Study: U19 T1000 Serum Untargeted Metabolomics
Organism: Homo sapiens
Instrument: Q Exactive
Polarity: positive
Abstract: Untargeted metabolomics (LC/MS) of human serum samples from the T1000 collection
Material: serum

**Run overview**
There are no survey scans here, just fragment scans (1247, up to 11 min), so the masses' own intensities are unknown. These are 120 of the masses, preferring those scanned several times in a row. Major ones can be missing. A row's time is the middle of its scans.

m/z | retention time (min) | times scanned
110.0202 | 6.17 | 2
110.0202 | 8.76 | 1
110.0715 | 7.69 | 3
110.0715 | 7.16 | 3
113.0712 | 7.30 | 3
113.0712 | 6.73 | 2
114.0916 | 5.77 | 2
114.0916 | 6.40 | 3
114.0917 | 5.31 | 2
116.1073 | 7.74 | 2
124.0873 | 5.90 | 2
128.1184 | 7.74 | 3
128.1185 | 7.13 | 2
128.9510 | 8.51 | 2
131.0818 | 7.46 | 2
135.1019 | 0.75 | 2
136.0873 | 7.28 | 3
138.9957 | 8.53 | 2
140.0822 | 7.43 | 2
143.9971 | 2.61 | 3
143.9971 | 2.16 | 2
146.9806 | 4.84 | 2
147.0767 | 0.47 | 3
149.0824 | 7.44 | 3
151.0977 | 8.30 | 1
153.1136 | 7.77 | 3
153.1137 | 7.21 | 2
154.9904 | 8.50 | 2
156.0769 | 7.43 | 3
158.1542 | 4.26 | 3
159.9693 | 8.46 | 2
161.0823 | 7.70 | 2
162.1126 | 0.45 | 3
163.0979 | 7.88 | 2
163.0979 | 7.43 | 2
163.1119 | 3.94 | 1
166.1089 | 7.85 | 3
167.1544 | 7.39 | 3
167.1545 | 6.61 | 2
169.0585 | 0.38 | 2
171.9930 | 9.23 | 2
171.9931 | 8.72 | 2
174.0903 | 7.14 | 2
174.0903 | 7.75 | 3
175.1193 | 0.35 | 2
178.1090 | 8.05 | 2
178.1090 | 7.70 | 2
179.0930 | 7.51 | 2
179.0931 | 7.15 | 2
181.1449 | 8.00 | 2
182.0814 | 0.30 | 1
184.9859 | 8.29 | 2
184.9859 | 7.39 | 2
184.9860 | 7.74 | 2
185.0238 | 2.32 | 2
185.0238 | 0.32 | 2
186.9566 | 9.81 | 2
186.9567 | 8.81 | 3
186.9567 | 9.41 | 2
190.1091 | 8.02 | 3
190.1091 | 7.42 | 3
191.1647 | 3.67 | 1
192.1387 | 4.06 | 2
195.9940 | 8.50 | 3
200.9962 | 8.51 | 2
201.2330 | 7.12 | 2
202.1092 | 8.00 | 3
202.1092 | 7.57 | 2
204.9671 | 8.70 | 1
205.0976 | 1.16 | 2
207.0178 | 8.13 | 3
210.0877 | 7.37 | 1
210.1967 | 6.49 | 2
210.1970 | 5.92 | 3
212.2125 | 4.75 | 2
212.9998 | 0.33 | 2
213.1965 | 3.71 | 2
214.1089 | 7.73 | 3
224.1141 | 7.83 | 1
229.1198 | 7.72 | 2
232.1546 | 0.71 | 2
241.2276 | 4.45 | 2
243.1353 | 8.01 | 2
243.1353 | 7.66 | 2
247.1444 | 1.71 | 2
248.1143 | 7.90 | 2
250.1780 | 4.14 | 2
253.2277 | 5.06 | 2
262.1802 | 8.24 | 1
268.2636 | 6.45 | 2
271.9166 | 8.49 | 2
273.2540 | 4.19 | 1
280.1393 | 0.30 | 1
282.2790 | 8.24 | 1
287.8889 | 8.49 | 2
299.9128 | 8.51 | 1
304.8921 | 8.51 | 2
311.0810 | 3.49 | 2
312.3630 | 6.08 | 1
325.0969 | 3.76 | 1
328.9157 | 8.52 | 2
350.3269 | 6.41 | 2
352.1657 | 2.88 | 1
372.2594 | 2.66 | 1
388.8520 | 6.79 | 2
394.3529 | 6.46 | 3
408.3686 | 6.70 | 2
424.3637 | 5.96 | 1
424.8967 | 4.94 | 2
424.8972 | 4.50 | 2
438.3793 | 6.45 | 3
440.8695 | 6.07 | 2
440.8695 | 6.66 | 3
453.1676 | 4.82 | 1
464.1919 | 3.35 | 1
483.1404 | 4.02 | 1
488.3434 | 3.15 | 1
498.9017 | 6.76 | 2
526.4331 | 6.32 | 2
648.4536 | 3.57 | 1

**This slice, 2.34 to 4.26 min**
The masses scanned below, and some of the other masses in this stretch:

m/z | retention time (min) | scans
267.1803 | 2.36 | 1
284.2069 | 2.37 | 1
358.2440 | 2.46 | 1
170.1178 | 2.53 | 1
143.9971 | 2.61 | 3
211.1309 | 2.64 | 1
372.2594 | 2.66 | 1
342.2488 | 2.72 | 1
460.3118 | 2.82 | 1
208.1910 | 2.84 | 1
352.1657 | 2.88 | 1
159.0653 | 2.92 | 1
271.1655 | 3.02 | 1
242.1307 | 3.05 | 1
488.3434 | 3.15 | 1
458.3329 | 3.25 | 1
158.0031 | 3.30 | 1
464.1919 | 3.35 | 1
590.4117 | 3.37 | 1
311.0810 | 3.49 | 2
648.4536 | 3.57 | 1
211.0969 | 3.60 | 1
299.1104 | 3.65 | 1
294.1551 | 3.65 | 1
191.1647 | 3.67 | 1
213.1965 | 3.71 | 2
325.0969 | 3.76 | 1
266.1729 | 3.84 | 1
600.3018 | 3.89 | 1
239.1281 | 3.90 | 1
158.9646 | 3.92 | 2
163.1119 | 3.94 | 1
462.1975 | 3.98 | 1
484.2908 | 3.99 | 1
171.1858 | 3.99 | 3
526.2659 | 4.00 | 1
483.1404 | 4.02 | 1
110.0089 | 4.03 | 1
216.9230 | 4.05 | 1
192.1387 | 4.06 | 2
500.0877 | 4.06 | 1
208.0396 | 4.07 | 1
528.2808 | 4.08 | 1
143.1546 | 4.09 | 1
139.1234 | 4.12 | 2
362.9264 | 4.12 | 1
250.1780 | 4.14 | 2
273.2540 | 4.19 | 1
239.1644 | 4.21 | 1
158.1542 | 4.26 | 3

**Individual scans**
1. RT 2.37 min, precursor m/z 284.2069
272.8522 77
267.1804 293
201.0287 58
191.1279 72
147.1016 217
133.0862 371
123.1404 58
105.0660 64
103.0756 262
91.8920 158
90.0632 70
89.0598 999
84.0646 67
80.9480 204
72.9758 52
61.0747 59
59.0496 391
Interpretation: Likely formula C12H26O6 ([M+NH4]+, ion C12H30NO6+). Likely class: Organooxygen compounds.
Fragment ions:
- 59.0496 = C3H7O+
- 89.0598 = C4H9O2+
- 103.0756 = C5H11O2+
- 133.0862 = C6H13O3+
- 147.1016 = C7H15O3+
- 191.1279 = C9H19O4+
- 267.1804 = C12H27O6+ (loss of NH3)
Candidates for C12H26O6 [M+NH4]+, with the chance of each:
- CC(CO)OCC(C)OCCOCCOCCO (in silico) 0.05
- CC(O)COC(C)COCCOCCOCCO (in silico) 0.05
- COCCOCCOCCOCCOC(C)CO 0.03
- other 0.87

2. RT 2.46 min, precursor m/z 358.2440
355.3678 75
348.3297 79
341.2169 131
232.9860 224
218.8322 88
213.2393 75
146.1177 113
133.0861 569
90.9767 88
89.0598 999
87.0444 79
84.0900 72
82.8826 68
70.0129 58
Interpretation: Likely formula C15H32O8 ([M+NH4]+, ion C15H36NO8+). Likely class: Organooxygen compounds.
Fragment ions:
- 87.0444 = C4H7O2+
- 89.0598 = C4H9O2+
- 133.0861 = C6H13O3+
- 341.2169 = C15H33O8+ (loss of NH3)

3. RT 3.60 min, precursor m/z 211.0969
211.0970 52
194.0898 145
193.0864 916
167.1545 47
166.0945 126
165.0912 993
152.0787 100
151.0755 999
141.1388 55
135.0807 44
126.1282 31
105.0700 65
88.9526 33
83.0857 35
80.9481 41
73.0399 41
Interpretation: Likely formula C11H14O4 ([M+H]+, ion C11H15O4+). Likely class: Phenylpropanoic acids.
Fragment ions:
- 105.0700 = C8H9+ (loss of C3H6O4)
- 135.0807 = C9H11O+ (loss of C2H4O3)
- 151.0755 = C9H11O2+ (loss of C2H4O2)
- 165.0912 = C10H13O2+ (loss of CH2O2)
- 193.0864 = C11H13O3+ (loss of H2O)
- 211.0970 = C11H15O4+ precursor
Candidates for C11H14O4 [M+H]+, with the chance of each:
- 3-(3,5-dimethoxyphenyl)propanoic acid, COc1cc(CCC(=O)O)cc(OC)c1 0.41
- other 0.59

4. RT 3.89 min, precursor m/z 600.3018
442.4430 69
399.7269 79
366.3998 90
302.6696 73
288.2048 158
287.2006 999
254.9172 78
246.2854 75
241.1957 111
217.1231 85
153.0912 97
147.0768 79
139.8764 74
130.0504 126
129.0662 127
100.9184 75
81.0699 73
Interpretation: Tentative composition C29H46NO12+.
Fragment ions:
- 81.0699 = C6H9+
- 153.0912 = C9H13O2+
- 217.1231 = C14H17O2+
- 241.1957 = C18H25+
- 287.2006 = C19H27O2+

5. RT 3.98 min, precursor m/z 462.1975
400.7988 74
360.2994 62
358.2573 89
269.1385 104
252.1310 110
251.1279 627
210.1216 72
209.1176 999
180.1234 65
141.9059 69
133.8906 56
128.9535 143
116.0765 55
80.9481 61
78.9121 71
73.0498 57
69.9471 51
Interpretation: Tentative composition C20H32NO11+. A better scan would help confirm this.
Fragment ions:
- 180.1234 = C7H18NO4+
- 209.1176 = C12H17O3+
- 251.1279 = C14H19O4+
- 269.1385 = C14H21O5+ (loss of C6H11NO6)

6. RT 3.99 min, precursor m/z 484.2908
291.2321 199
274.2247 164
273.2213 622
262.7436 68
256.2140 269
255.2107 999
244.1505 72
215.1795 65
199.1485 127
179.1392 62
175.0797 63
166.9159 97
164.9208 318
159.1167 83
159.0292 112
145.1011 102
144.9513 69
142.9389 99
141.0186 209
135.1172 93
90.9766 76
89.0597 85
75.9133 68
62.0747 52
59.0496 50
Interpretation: [M+NH4]+ of C25H38O8; probably Androsterone glucuronide, CC12CCC3C(CCC4CC(OC5OC(C(=O)O)C(O)C(O)C5O)CCC43C)C1CCC2=O or a near isomer. Likely class: Steroids and steroid derivatives.
Fragment ions:
- 59.0496 = C3H7O+
- 89.0597 = C4H9O2+
- 135.1172 = C10H15+
- 141.0186 = C6H5O4+
- 145.1011 = C11H13+
- 159.0292 = C6H7O5+
- 159.1167 = C12H15+
- 199.1485 = C15H19+
- 215.1795 = C16H23+
- 255.2107 = C19H27+
- 273.2213 = C19H29O+
- 291.2321 = C19H31O2+ (loss of C6H11NO6)

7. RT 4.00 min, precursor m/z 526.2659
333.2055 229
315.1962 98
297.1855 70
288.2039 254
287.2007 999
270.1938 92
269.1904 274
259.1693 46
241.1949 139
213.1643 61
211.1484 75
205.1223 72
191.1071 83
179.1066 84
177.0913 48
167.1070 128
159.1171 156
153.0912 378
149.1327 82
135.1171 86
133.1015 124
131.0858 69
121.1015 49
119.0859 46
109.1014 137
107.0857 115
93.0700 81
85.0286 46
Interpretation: Likely formula C26H36O10 ([M+NH4]+, ion C26H40NO10+).
Fragment ions:
- 85.0286 = C4H5O2+
- 93.0700 = C7H9+
- 107.0857 = C8H11+
- 109.1014 = C8H13+
- 119.0859 = C9H11+
- 121.1015 = C9H13+
- 131.0858 = C10H11+
- 133.1015 = C10H13+
- 135.1171 = C10H15+
- 149.1327 = C11H17+
- 153.0912 = C9H13O2+
- 159.1171 = C12H15+
- 167.1070 = C10H15O2+
- 177.0913 = C11H13O2+
- 179.1066 = C11H15O2+
- 191.1071 = C12H15O2+
- 205.1223 = C13H17O2+
- 211.1484 = C16H19+
- 213.1643 = C16H21+
- 241.1949 = C18H25+
- 259.1693 = C17H23O2+
- 269.1904 = C19H25O+
- 287.2007 = C19H27O2+
- 297.1855 = C20H25O2+
- 315.1962 = C20H27O3+

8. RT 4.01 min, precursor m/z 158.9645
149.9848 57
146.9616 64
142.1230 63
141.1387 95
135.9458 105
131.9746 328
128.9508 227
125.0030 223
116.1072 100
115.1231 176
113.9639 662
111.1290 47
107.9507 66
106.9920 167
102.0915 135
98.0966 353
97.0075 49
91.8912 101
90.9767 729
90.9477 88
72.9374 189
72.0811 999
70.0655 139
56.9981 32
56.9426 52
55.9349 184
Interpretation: Reads as salt cluster ion. A better scan would help confirm this.

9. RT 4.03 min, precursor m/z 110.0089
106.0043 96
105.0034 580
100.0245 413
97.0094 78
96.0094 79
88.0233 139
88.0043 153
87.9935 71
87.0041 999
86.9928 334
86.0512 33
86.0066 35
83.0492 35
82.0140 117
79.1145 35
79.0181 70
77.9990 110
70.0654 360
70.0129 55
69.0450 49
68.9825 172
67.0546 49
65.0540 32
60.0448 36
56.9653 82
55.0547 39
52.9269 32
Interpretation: Likely magnesium adduct ion: MgC3H4NO2+.

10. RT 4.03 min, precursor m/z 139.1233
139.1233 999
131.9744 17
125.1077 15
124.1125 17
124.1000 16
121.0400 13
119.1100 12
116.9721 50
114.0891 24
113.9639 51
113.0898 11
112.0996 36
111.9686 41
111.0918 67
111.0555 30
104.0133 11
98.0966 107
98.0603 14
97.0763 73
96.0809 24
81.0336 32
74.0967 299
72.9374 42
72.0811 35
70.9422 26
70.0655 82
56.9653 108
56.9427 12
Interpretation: Tentative composition C8H15N2+. The call may need more than this one scan.
Fragment ions:
- 70.0655 = C4H8N+ (loss of C4H7N)
- 72.0811 = C4H10N+ (loss of C4H5N)
- 74.0967 = C4H12N+ (loss of C4H3N)
- 96.0809 = C6H10N+ (loss of C2H5N)
- 97.0763 = C5H9N2+ (loss of C3H6)
- 98.0966 = C6H12N+ (loss of C2H3N)
- 111.0918 = C6H11N2+ (loss of C2H4)
- 125.1077 = C7H13N2+ (loss of CH2)
- 139.1233 = C8H15N2+ precursor

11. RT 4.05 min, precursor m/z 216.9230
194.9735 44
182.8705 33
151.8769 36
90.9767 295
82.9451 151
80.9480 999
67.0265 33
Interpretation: Likely salt cluster ion: C2O2ClF3Na3+.

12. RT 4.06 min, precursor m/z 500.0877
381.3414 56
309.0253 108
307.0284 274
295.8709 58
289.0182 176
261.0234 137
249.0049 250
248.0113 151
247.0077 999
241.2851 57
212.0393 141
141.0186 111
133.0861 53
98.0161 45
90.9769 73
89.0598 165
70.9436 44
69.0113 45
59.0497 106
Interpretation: Likely formula C22H20Cl2O8 ([M+NH4]+, ion C22H24Cl2NO8+). A better scan would help confirm this.
Fragment ions:
- 59.0497 = C3H7O+
- 89.0598 = C4H9O2+
- 133.0861 = C6H13O3+
- 141.0186 = C6H5O4+
- 212.0393 = C14H9Cl+•
- 247.0077 = C14H9Cl2+
- 261.0234 = C15H11Cl2+
- 289.0182 = C16H11Cl2O+
- 307.0284 = C16H13Cl2O2+ (loss of C6H11NO6)
- 309.0253 = C10H12ClNO8+•

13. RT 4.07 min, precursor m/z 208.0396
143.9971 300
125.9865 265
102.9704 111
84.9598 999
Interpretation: Likely calcium adduct ion: CaC7H10N3O2+.

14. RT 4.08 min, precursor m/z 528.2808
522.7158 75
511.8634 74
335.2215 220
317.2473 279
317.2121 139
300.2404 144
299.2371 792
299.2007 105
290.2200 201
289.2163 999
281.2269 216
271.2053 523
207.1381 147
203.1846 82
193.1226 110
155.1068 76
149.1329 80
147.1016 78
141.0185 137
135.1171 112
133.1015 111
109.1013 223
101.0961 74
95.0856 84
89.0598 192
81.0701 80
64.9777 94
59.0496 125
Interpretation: Likely formula C26H38O10 ([M+NH4]+, ion C26H42NO10+).
Fragment ions:
- 59.0496 = C3H7O+
- 81.0701 = C6H9+
- 89.0598 = C4H9O2+
- 95.0856 = C7H11+
- 101.0961 = C6H13O+
- 109.1013 = C8H13+
- 133.1015 = C10H13+
- 135.1171 = C10H15+
- 141.0185 = C6H5O4+
- 147.1016 = C7H15O3+
- 149.1329 = C11H17+
- 155.1068 = C9H15O2+
- 193.1226 = C12H17O2+
- 207.1381 = C13H19O2+
- 271.2053 = C19H27O+
- 281.2269 = C21H29+
- 289.2163 = C19H29O2+
- 299.2007 = C20H27O2+
- 299.2371 = C21H31O+
- 317.2121 = C20H29O3+
- 317.2473 = C21H33O2+
- 335.2215 = C20H31O4+ (loss of C6H11NO6)

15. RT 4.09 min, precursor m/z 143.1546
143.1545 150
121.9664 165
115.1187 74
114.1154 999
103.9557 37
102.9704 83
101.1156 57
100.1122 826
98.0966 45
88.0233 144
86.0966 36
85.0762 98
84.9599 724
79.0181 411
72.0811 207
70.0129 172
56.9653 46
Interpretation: Likely formula C8H18N2 ([M+H]+, ion C8H19N2+).
Fragment ions:
- 72.0811 = C4H10N+ (loss of C4H9N)
- 85.0762 = C4H9N2+ (loss of C4H10)
- 98.0966 = C6H12N+ (loss of C2H7N)
- 100.1122 = C6H14N+ (loss of C2H5N)
- 143.1545 = C8H19N2+ precursor

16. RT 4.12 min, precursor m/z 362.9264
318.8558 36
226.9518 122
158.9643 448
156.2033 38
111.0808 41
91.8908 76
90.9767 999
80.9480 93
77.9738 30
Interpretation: Reads as salt cluster ion.

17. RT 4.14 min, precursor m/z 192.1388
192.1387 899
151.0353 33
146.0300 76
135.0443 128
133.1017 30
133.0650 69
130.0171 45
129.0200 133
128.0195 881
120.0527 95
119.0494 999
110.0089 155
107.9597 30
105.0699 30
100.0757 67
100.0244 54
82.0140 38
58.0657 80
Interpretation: Composition C12H18NO+; not identified further.

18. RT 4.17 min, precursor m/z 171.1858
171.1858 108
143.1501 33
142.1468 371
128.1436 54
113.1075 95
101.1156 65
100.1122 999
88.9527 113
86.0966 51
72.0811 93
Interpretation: Likely formula C10H22N2 ([M+H]+, ion C10H23N2+).
Fragment ions:
- 72.0811 = C4H10N+ (loss of C6H13N)
- 86.0966 = C5H12N+ (loss of C5H11N)
- 100.1122 = C6H14N+ (loss of C4H9N)
- 113.1075 = C6H13N2+ (loss of C4H10)
- 128.1436 = C8H18N+ (loss of C2H5N)
- 171.1858 = C10H23N2+ precursor
Candidates for C10H22N2 [M+H]+, with the chance of each:
- N,N,N',N'-tetraethylethene-1,2-diamine, CCN(C=CN(CC)CC)CC 0.17
- other 0.83

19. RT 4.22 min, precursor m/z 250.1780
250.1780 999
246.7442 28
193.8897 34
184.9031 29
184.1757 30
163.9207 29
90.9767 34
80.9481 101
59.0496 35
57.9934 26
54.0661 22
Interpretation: Composition C13H25NNaO2+; not identified further. Another ion of the same compound would help confirm this.

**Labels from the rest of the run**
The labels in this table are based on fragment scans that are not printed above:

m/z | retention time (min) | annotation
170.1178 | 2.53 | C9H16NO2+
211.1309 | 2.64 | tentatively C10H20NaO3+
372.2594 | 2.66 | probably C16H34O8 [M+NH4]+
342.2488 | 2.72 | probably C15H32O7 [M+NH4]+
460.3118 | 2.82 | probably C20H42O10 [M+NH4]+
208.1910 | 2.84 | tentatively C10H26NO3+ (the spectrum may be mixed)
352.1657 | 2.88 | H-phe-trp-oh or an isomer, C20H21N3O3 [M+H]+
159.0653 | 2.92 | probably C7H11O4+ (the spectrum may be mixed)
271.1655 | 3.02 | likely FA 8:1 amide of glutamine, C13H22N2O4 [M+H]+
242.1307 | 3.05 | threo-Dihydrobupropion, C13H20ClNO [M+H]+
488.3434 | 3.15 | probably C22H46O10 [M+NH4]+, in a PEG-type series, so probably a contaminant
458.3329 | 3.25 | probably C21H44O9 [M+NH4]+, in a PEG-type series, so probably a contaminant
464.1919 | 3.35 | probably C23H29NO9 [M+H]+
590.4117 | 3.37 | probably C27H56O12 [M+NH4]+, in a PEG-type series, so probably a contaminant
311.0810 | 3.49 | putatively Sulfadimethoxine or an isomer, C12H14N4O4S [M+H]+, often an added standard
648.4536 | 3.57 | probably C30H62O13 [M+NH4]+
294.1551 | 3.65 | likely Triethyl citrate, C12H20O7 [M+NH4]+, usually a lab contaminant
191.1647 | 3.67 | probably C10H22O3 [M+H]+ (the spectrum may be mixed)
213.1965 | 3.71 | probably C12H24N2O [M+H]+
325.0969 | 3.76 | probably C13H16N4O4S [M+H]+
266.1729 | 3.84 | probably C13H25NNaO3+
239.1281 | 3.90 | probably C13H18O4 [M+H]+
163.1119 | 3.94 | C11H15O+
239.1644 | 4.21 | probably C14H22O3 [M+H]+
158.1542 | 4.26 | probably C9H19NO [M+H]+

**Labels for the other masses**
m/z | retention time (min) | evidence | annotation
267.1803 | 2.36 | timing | probably [M+H]+ of the molecule that gives 284.2069 (C12H26O6)
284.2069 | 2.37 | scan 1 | probably C12H26O6 [M+NH4]+
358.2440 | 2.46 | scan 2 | probably C15H32O8 [M+NH4]+
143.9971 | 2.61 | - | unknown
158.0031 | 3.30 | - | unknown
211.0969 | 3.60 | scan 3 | probably C11H14O4 [M+H]+
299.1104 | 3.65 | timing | probably [M+Na]+ of the molecule that gives 294.1551 (likely Triethyl citrate), usually a lab contaminant
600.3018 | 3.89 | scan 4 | tentatively C29H46NO12+
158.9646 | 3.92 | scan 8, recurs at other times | probably a salt cluster ion (perhaps background, or a peak's tail)
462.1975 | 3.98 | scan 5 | tentatively C20H32NO11+
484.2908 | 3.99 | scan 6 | likely Androsterone glucuronide or an isomer, C25H38O8 [M+NH4]+
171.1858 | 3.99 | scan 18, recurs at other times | probably C10H22N2 [M+H]+ (perhaps background, or a peak's tail)
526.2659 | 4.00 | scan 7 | probably C26H36O10 [M+NH4]+
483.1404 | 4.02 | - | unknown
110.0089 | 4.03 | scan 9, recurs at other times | probably a magnesium adduct ion (perhaps background, or a peak's tail)
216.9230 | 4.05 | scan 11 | probably a salt cluster ion
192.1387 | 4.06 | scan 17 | probably C12H18NO+
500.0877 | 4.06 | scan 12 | probably C22H20Cl2O8 [M+NH4]+
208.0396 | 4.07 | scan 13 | probably a calcium adduct ion
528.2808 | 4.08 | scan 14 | probably C26H38O10 [M+NH4]+
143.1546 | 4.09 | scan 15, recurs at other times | probably C8H18N2 [M+H]+ (perhaps background, or a peak's tail)
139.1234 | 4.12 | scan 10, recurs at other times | tentatively C8H15N2+ (perhaps background, or a peak's tail)
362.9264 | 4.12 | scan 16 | probably a salt cluster ion
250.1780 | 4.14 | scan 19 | probably C13H25NNaO2+
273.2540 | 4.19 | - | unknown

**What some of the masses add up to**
- At 2.37 min, 2 masses probably come from one molecule, C12H26O6: 284.2069 [M+NH4]+ and 267.1803 [M+H]+.
- At 3.65 min, 2 masses probably come from one molecule, likely Triethyl citrate (C12H20O7), usually a lab contaminant: 294.1551 [M+NH4]+ and 299.1104 [M+Na]+.